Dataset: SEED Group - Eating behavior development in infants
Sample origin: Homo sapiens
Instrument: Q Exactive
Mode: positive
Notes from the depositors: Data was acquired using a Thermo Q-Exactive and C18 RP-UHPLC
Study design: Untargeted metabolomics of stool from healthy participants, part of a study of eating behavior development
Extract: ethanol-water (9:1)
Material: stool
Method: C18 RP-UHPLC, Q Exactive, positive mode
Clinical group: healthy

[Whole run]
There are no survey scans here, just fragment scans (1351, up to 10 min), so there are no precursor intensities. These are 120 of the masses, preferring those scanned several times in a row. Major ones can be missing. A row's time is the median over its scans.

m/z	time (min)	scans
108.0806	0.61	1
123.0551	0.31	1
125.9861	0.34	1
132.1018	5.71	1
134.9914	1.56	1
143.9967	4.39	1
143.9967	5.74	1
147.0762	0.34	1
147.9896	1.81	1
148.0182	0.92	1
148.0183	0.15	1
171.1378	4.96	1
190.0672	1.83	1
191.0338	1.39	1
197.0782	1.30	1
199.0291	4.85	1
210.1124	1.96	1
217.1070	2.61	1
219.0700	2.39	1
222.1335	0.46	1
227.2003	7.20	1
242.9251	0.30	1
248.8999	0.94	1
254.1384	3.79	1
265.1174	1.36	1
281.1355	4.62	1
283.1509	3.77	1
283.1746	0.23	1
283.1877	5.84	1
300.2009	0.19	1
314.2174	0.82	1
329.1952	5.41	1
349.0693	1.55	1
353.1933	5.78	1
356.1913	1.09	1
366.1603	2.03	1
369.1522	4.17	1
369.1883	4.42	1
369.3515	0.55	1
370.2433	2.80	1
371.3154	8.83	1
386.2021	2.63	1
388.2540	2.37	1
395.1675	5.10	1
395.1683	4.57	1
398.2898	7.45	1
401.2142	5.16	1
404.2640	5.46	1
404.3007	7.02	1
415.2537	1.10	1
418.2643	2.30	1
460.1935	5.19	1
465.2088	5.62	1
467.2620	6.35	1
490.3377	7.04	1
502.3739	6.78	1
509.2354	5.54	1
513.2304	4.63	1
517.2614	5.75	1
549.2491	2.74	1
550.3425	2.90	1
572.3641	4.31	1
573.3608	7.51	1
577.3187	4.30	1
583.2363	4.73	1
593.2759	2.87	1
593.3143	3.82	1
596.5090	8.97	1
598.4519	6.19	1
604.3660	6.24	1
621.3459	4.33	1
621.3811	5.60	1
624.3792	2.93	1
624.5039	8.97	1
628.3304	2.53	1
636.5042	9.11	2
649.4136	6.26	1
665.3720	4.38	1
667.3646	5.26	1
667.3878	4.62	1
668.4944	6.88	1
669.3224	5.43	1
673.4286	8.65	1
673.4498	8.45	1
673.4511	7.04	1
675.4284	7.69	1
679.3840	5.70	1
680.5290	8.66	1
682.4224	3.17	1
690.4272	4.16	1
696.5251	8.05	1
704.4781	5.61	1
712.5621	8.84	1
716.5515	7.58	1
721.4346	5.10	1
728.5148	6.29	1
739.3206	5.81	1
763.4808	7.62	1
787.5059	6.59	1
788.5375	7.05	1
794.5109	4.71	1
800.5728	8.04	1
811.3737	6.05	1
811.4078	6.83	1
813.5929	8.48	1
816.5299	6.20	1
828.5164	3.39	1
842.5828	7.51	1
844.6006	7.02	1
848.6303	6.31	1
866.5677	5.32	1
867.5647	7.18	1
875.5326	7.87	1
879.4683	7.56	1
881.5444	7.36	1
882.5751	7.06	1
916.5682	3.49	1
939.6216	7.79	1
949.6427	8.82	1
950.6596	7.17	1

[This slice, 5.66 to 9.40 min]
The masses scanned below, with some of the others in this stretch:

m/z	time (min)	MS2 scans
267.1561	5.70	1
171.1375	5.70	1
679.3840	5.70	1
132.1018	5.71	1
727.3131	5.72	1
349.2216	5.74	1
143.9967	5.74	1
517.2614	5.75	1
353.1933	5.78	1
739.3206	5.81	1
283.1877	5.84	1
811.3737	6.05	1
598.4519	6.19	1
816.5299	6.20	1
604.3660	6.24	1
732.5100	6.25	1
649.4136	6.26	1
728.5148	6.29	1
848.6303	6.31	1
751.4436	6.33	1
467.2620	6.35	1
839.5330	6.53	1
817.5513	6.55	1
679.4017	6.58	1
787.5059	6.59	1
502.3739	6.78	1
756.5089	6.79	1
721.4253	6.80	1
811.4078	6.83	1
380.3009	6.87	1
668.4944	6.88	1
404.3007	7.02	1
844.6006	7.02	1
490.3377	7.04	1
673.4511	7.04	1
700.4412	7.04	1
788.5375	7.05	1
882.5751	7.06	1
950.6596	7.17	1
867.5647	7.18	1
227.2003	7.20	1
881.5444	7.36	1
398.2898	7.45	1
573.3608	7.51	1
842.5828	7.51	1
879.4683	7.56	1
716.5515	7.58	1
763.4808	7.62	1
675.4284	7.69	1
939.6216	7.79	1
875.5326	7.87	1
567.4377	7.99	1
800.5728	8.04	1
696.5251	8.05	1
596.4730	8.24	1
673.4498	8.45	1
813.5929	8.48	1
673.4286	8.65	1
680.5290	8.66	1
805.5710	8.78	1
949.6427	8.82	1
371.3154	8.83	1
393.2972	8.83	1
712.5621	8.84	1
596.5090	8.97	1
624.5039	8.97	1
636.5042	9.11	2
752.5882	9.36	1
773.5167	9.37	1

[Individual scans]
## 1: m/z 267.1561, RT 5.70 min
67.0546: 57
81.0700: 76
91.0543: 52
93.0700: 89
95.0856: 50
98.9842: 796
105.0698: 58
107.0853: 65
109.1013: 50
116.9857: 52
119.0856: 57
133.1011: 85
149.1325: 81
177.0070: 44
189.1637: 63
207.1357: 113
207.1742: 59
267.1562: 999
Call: Neutral losses: C2H4O2 to 207.1357. Tentative composition C13H24NaO4+.

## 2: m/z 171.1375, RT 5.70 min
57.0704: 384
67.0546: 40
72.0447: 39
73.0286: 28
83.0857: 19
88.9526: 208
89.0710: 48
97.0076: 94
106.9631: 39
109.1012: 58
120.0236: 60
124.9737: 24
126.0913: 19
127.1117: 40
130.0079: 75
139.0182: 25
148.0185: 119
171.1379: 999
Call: Tentatively 2-hydroxyethyl octanoate, CCCCCCCC(=O)OCCO or a related isomer (C10H20O3, [M+H-H2O]+).

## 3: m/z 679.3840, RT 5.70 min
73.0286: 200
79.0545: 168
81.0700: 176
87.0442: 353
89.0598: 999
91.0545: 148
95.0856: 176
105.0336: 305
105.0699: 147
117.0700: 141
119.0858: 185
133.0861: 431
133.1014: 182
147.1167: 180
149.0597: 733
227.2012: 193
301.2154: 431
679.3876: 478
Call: Small ions: 147.1167 C11H15+, 119.0858 C9H11+, 89.0598 C4H9O2+, 87.0442 C4H7O2+, 73.0286 C3H5O2+. Commonly read as 89.0598 (polyethylene glycol unit), though other structures fit. Formula candidates: C40H55O9+ 0.71. Top candidate: [M+H]+ of C40H54O9.

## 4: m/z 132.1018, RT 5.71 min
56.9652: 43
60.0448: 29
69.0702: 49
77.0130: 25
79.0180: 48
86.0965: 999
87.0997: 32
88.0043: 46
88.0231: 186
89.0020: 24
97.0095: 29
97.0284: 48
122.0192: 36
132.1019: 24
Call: Neutral losses: CH2O2 to 86.0965. Tentatively Leucine, CC(C)CC(N)C(=O)O or a related isomer (C6H13NO2, [M+H]+).

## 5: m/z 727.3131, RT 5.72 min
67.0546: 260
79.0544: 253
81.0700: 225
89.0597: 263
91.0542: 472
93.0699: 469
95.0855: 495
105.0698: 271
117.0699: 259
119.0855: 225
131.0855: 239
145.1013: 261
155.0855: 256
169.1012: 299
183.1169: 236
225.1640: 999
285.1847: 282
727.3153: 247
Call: Small ions: 169.1012 C13H13+, 105.0698 C8H9+, 95.0855 C7H11+, 93.0699 C7H9+, 91.0542 C7H7+. Commonly read as 91.0542 (benzyl or tropylium), though other structures fit. Formula candidates: C30H51N2O18+ 0.70; C42H47O11+ 0.10.

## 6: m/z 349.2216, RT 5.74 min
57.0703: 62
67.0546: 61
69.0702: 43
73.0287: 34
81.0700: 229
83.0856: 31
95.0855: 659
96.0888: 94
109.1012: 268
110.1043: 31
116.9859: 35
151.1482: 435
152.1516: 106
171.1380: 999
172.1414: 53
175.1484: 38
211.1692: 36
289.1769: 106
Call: Fragment formulas: 171.1380 C10H19O2+, 151.1482 C11H19+, 109.1012 C8H13+, 95.0855 C7H11+. Likely formula C17H32O7 ([M+H]+, ion C17H33O7+).

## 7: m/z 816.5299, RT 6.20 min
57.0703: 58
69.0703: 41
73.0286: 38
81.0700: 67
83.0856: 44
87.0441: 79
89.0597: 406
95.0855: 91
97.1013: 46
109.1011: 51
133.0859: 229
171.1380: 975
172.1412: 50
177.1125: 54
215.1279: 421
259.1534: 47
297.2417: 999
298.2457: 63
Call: Likely formula C39H74O16 ([M+NH4]+, ion C39H78NO16+).

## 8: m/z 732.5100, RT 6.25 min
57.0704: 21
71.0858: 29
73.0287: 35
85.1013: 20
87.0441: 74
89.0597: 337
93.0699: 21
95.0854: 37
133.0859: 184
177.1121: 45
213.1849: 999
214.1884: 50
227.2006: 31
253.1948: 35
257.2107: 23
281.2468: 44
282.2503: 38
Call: Likely formula C35H70O14 ([M+NH4]+, ion C35H74NO14+). Class: Fatty Acyls.
Chance of each structure for C35H70O14 [M+NH4]+: CCCCCCCCCCC(=O)OCCOCCOCCOCCOCCOCCOCCOCCOCCOCCOCCOCCO (in silico), p=19%; other, p=81%

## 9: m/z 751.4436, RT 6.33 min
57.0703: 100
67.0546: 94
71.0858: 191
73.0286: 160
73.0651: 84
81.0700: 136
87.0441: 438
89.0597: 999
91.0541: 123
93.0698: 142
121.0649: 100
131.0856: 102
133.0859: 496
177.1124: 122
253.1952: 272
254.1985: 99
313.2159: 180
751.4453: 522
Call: Small ions: 93.0698 C7H9+, 89.0597 C4H9O2+, 87.0441 C4H7O2+, 73.0286 C3H5O2+, 71.0858 C5H11+. Commonly read as 89.0597 (polyethylene glycol unit), though other structures fit. Formula candidates: C44H63O10+ 0.17.

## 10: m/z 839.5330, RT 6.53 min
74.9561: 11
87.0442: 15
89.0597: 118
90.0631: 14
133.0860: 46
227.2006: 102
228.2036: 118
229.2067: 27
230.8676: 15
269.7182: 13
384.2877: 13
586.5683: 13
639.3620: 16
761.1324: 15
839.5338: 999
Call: Tentative composition C40H80NaO16+.

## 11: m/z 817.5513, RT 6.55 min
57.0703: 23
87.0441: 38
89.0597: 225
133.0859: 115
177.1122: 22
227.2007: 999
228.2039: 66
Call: Fragments: 227.2007 C14H27O2+, 89.0597 C4H9O2+. Tentatively CCCCCCCCCCCC(=O)OCCOCCOCCOCCOCCOCCOCCOCCOCCOCCOCCOCCOCCOCCO or a related isomer (C40H80O16, [M+H]+).

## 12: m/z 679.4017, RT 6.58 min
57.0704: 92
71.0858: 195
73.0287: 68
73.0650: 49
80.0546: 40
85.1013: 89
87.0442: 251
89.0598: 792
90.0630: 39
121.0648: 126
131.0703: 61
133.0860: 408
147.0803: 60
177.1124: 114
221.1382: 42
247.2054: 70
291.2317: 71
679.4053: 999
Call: Tentative composition C35H60NaO11+. Another ion of the same compound would help confirm this.

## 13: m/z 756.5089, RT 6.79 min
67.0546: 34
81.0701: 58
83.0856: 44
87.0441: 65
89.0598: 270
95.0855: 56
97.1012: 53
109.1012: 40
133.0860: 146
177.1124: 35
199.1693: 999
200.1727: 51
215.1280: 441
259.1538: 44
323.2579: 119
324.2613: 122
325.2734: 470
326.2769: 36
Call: Fragments: 325.2734 C20H37O3+, 323.2579 C20H35O3+, 215.1280 C11H19O4+, 199.1693 C12H23O2+, 89.0598 C4H9O2+, 87.0441 C4H7O2+. Likely formula C37H70O14 ([M+NH4]+, ion C37H74NO14+).

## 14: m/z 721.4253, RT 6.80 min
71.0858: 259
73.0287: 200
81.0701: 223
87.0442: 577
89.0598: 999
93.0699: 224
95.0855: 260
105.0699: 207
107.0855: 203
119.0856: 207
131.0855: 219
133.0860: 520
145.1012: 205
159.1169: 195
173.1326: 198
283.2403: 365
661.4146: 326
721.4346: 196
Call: Small ions: 95.0855 C7H11+, 93.0699 C7H9+, 89.0598 C4H9O2+, 87.0442 C4H7O2+, 71.0858 C5H11+. Commonly read as 89.0598 (polyethylene glycol unit), though other structures fit.

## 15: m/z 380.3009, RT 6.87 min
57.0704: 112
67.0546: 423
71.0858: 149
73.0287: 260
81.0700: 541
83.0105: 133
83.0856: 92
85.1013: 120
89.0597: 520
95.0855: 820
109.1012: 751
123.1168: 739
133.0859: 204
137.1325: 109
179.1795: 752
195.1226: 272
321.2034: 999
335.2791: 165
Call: Neutral losses: CH3NO to 335.2791. Tentative composition C19H42NO6+. The call may need more than this one scan.

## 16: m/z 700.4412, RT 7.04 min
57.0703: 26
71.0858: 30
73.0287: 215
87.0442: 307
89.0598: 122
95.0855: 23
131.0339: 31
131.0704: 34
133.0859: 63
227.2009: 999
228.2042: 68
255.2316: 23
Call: Formula candidates: C40H62NO9+ 0.51. Under C40H62NO9+: assigned ions: 227.2009 C14H27O2+, 87.0442 C4H7O2+, 73.0287 C3H5O2+.

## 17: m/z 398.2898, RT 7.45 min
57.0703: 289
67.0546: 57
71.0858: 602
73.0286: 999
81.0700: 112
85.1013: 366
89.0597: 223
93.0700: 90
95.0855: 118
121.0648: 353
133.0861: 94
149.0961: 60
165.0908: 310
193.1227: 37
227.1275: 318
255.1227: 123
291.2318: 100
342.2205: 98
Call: Likely formula C22H36O5 ([M+NH4]+, ion C22H40NO5+).

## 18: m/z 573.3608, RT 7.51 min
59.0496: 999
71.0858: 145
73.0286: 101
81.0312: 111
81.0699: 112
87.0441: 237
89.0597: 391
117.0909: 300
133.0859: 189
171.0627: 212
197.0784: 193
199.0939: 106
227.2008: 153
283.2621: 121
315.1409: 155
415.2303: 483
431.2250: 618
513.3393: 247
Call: Neutral losses: C2H4O2 to 513.3393. Likely formula C28H54O10 ([M+Na]+, ion C28H54NaO10+). This scan alone may not settle the call.

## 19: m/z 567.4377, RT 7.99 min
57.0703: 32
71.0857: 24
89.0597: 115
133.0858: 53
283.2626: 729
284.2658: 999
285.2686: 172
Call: Tentative composition C30H61O9+. The selected precursor is its M+2 isotope peak.

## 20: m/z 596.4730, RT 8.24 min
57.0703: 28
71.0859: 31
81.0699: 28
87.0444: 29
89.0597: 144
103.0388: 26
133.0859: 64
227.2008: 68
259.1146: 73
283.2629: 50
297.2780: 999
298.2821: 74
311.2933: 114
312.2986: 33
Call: Fragments: 311.2933 C20H39O2+, 297.2780 C19H37O2+, 227.2008 C14H27O2+. Likely formula C31H62O9 ([M+NH4]+, ion C31H66NO9+).
Chance of each structure for C31H62O9 [M+NH4]+: CCCCCCCCCCCCCCCCC(=O)OCCOCCOCCOCCOCCOCCOCCO (in silico), p=20%; other, p=80%

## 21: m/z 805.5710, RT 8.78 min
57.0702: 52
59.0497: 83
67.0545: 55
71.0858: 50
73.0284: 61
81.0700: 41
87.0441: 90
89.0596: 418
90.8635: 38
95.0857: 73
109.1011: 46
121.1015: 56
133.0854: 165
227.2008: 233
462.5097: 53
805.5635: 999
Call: Small ions: 95.0857 C7H11+, 89.0596 C4H9O2+, 87.0441 C4H7O2+, 73.0284 C3H5O2+, 59.0497 C3H7O+. Commonly read as 89.0596 (polyethylene glycol unit), though other structures fit.

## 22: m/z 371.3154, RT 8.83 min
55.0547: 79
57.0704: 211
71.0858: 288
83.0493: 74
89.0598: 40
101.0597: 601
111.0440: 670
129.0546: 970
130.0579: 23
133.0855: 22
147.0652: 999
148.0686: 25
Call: Neutral formula C22H42O4 ([M+H]+); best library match Di(2-ethylhexyl) adipate, SMILES CCCCC(CC)COC(=O)CCCCC(=O)OCC(CC)CCCC. Class: Fatty Acyls.

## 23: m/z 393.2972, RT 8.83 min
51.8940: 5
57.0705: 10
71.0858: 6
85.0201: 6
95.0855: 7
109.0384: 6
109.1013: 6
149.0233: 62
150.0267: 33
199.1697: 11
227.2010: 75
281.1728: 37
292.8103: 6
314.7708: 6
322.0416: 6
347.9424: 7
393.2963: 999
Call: Comes out with scan 22, and together they fit one molecule, C22H42O4, as [M+H]+ there and [M+Na]+ here. That would make the ion C22H42NaO4+.

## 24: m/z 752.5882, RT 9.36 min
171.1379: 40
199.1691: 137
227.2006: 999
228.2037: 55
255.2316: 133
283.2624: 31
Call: Tentatively CCCCCCCCCCCC(=O)OCCOCCOCCOCCOCCOCCOCCOCCOC(=O)CCCCCCCCCCC or a related isomer (C40H78O11, [M+NH4]+). Class: Glycerolipids.

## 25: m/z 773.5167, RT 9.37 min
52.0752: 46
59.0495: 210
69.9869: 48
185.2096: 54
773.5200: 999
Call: Comes out with scan 24, and together they fit one molecule, C40H78O11, as [M+NH4]+ there and [M+K]+ here. That would make the ion C40H78KO11+.

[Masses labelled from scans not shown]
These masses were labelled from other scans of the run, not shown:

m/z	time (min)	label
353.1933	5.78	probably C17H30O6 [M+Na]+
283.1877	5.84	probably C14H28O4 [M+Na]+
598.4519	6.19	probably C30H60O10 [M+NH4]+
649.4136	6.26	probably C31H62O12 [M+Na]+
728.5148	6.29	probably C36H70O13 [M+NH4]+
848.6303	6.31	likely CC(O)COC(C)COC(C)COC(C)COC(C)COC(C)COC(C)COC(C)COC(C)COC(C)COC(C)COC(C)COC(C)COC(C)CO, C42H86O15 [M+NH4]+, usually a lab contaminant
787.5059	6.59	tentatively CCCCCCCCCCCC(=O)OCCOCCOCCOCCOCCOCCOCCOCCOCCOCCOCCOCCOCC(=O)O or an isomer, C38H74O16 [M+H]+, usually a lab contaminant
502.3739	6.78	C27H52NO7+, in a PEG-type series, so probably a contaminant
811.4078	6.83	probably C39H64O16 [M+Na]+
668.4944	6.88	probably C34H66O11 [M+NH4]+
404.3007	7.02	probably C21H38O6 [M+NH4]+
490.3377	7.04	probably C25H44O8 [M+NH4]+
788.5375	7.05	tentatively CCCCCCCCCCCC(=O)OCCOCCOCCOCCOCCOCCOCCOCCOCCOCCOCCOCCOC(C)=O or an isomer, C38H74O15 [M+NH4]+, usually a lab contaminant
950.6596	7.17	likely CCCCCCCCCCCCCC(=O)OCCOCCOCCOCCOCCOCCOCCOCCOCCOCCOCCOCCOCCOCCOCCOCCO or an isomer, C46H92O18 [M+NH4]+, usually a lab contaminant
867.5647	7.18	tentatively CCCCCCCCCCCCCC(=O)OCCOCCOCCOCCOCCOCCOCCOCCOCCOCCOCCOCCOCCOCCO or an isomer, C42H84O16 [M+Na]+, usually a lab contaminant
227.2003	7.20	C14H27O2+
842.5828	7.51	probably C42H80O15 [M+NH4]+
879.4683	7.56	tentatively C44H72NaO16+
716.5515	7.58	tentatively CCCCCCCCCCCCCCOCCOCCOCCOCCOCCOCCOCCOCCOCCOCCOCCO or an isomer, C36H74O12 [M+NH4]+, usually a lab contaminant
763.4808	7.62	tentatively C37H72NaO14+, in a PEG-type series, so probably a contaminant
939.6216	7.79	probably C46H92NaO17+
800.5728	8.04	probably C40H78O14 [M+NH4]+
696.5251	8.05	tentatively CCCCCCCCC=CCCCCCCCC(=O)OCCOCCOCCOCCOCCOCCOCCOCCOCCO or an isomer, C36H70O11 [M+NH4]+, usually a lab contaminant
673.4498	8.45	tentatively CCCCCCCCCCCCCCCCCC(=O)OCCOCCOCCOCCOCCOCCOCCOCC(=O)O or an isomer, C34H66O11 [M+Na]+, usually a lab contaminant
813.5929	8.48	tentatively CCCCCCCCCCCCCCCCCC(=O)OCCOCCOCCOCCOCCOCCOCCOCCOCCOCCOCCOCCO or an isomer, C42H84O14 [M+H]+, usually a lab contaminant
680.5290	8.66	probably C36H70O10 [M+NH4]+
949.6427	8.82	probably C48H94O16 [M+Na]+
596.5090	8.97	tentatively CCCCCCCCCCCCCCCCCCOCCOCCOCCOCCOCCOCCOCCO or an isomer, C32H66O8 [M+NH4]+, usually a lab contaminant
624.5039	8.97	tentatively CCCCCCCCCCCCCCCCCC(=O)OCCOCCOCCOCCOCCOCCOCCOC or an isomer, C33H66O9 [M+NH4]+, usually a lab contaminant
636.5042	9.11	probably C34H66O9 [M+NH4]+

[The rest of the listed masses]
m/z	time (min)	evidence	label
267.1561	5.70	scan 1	tentatively C13H24NaO4+
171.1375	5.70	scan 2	tentatively 2-hydroxyethyl octanoate or an isomer, C10H20O3 [M+H-H2O]+
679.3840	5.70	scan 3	no label
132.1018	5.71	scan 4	tentatively Leucine or an isomer, C6H13NO2 [M+H]+
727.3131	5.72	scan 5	no label
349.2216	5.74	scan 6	probably C17H32O7 [M+H]+
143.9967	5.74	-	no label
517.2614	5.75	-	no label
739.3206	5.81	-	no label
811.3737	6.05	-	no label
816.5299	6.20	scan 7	probably C39H74O16 [M+NH4]+
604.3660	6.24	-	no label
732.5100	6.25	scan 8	probably C35H70O14 [M+NH4]+
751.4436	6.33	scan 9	no label
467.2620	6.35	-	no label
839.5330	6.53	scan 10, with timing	probably [M+Na]+ of the molecule that gives 817.5513 (C40H80O16), usually a lab contaminant
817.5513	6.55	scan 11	tentatively CCCCCCCCCCCC(=O)OCCOCCOCCOCCOCCOCCOCCOCCOCCOCCOCCOCCOCCOCCO or an isomer, C40H80O16 [M+H]+, usually a lab contaminant
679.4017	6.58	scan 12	tentatively C35H60NaO11+
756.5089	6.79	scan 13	probably C37H70O14 [M+NH4]+
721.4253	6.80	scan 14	no label
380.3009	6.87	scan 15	tentatively C19H42NO6+
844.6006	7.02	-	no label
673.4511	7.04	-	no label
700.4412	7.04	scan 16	no label
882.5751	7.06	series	probably a PEG-type polymer or detergent, in a series with steps of C2H4O
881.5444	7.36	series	probably a PEG-type polymer or detergent, in a series with steps of C2H4O
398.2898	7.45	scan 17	probably C22H36O5 [M+NH4]+
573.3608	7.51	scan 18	probably C28H54O10 [M+Na]+
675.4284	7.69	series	probably a PEG-type polymer or detergent, in a series with steps of C2H4O
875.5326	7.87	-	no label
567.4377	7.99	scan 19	perhaps an isotope peak of C30H61O9+
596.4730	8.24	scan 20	probably C31H62O9 [M+NH4]+
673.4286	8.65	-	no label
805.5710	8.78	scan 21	no label
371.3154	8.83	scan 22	putatively Di(2-ethylhexyl) adipate, C22H42O4 [M+H]+, usually a lab contaminant
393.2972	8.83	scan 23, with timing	probably [M+Na]+ of the molecule that gives 371.3154 (putatively Di(2-ethylhexyl) adipate), usually a lab contaminant
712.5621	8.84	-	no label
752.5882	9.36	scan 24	tentatively CCCCCCCCCCCC(=O)OCCOCCOCCOCCOCCOCCOCCOCCOC(=O)CCCCCCCCCCC or an isomer, C40H78O11 [M+NH4]+, usually a lab contaminant
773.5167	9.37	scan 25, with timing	probably [M+K]+ of the molecule that gives 752.5882 (C40H78O11), usually a lab contaminant

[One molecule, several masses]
- At 6.55 min, 2 masses probably come from one molecule, tentatively CCCCCCCCCCCC(=O)OCCOCCOCCOCCOCCOCCOCCOCCOCCOCCOCCOCCOCCOCCO or an isomer (C40H80O16), usually a lab contaminant: 817.5513 [M+H]+ and 839.5330 [M+Na]+.
- At 8.83 min, 2 masses probably come from one molecule, putatively Di(2-ethylhexyl) adipate (C22H42O4), usually a lab contaminant: 371.3154 [M+H]+ and 393.2972 [M+Na]+.
- At 9.36 min, 2 masses probably come from one molecule, tentatively CCCCCCCCCCCC(=O)OCCOCCOCCOCCOCCOCCOCCOCCOC(=O)CCCCCCCCCCC or an isomer (C40H78O11), usually a lab contaminant: 752.5882 [M+NH4]+ and 773.5167 [M+K]+.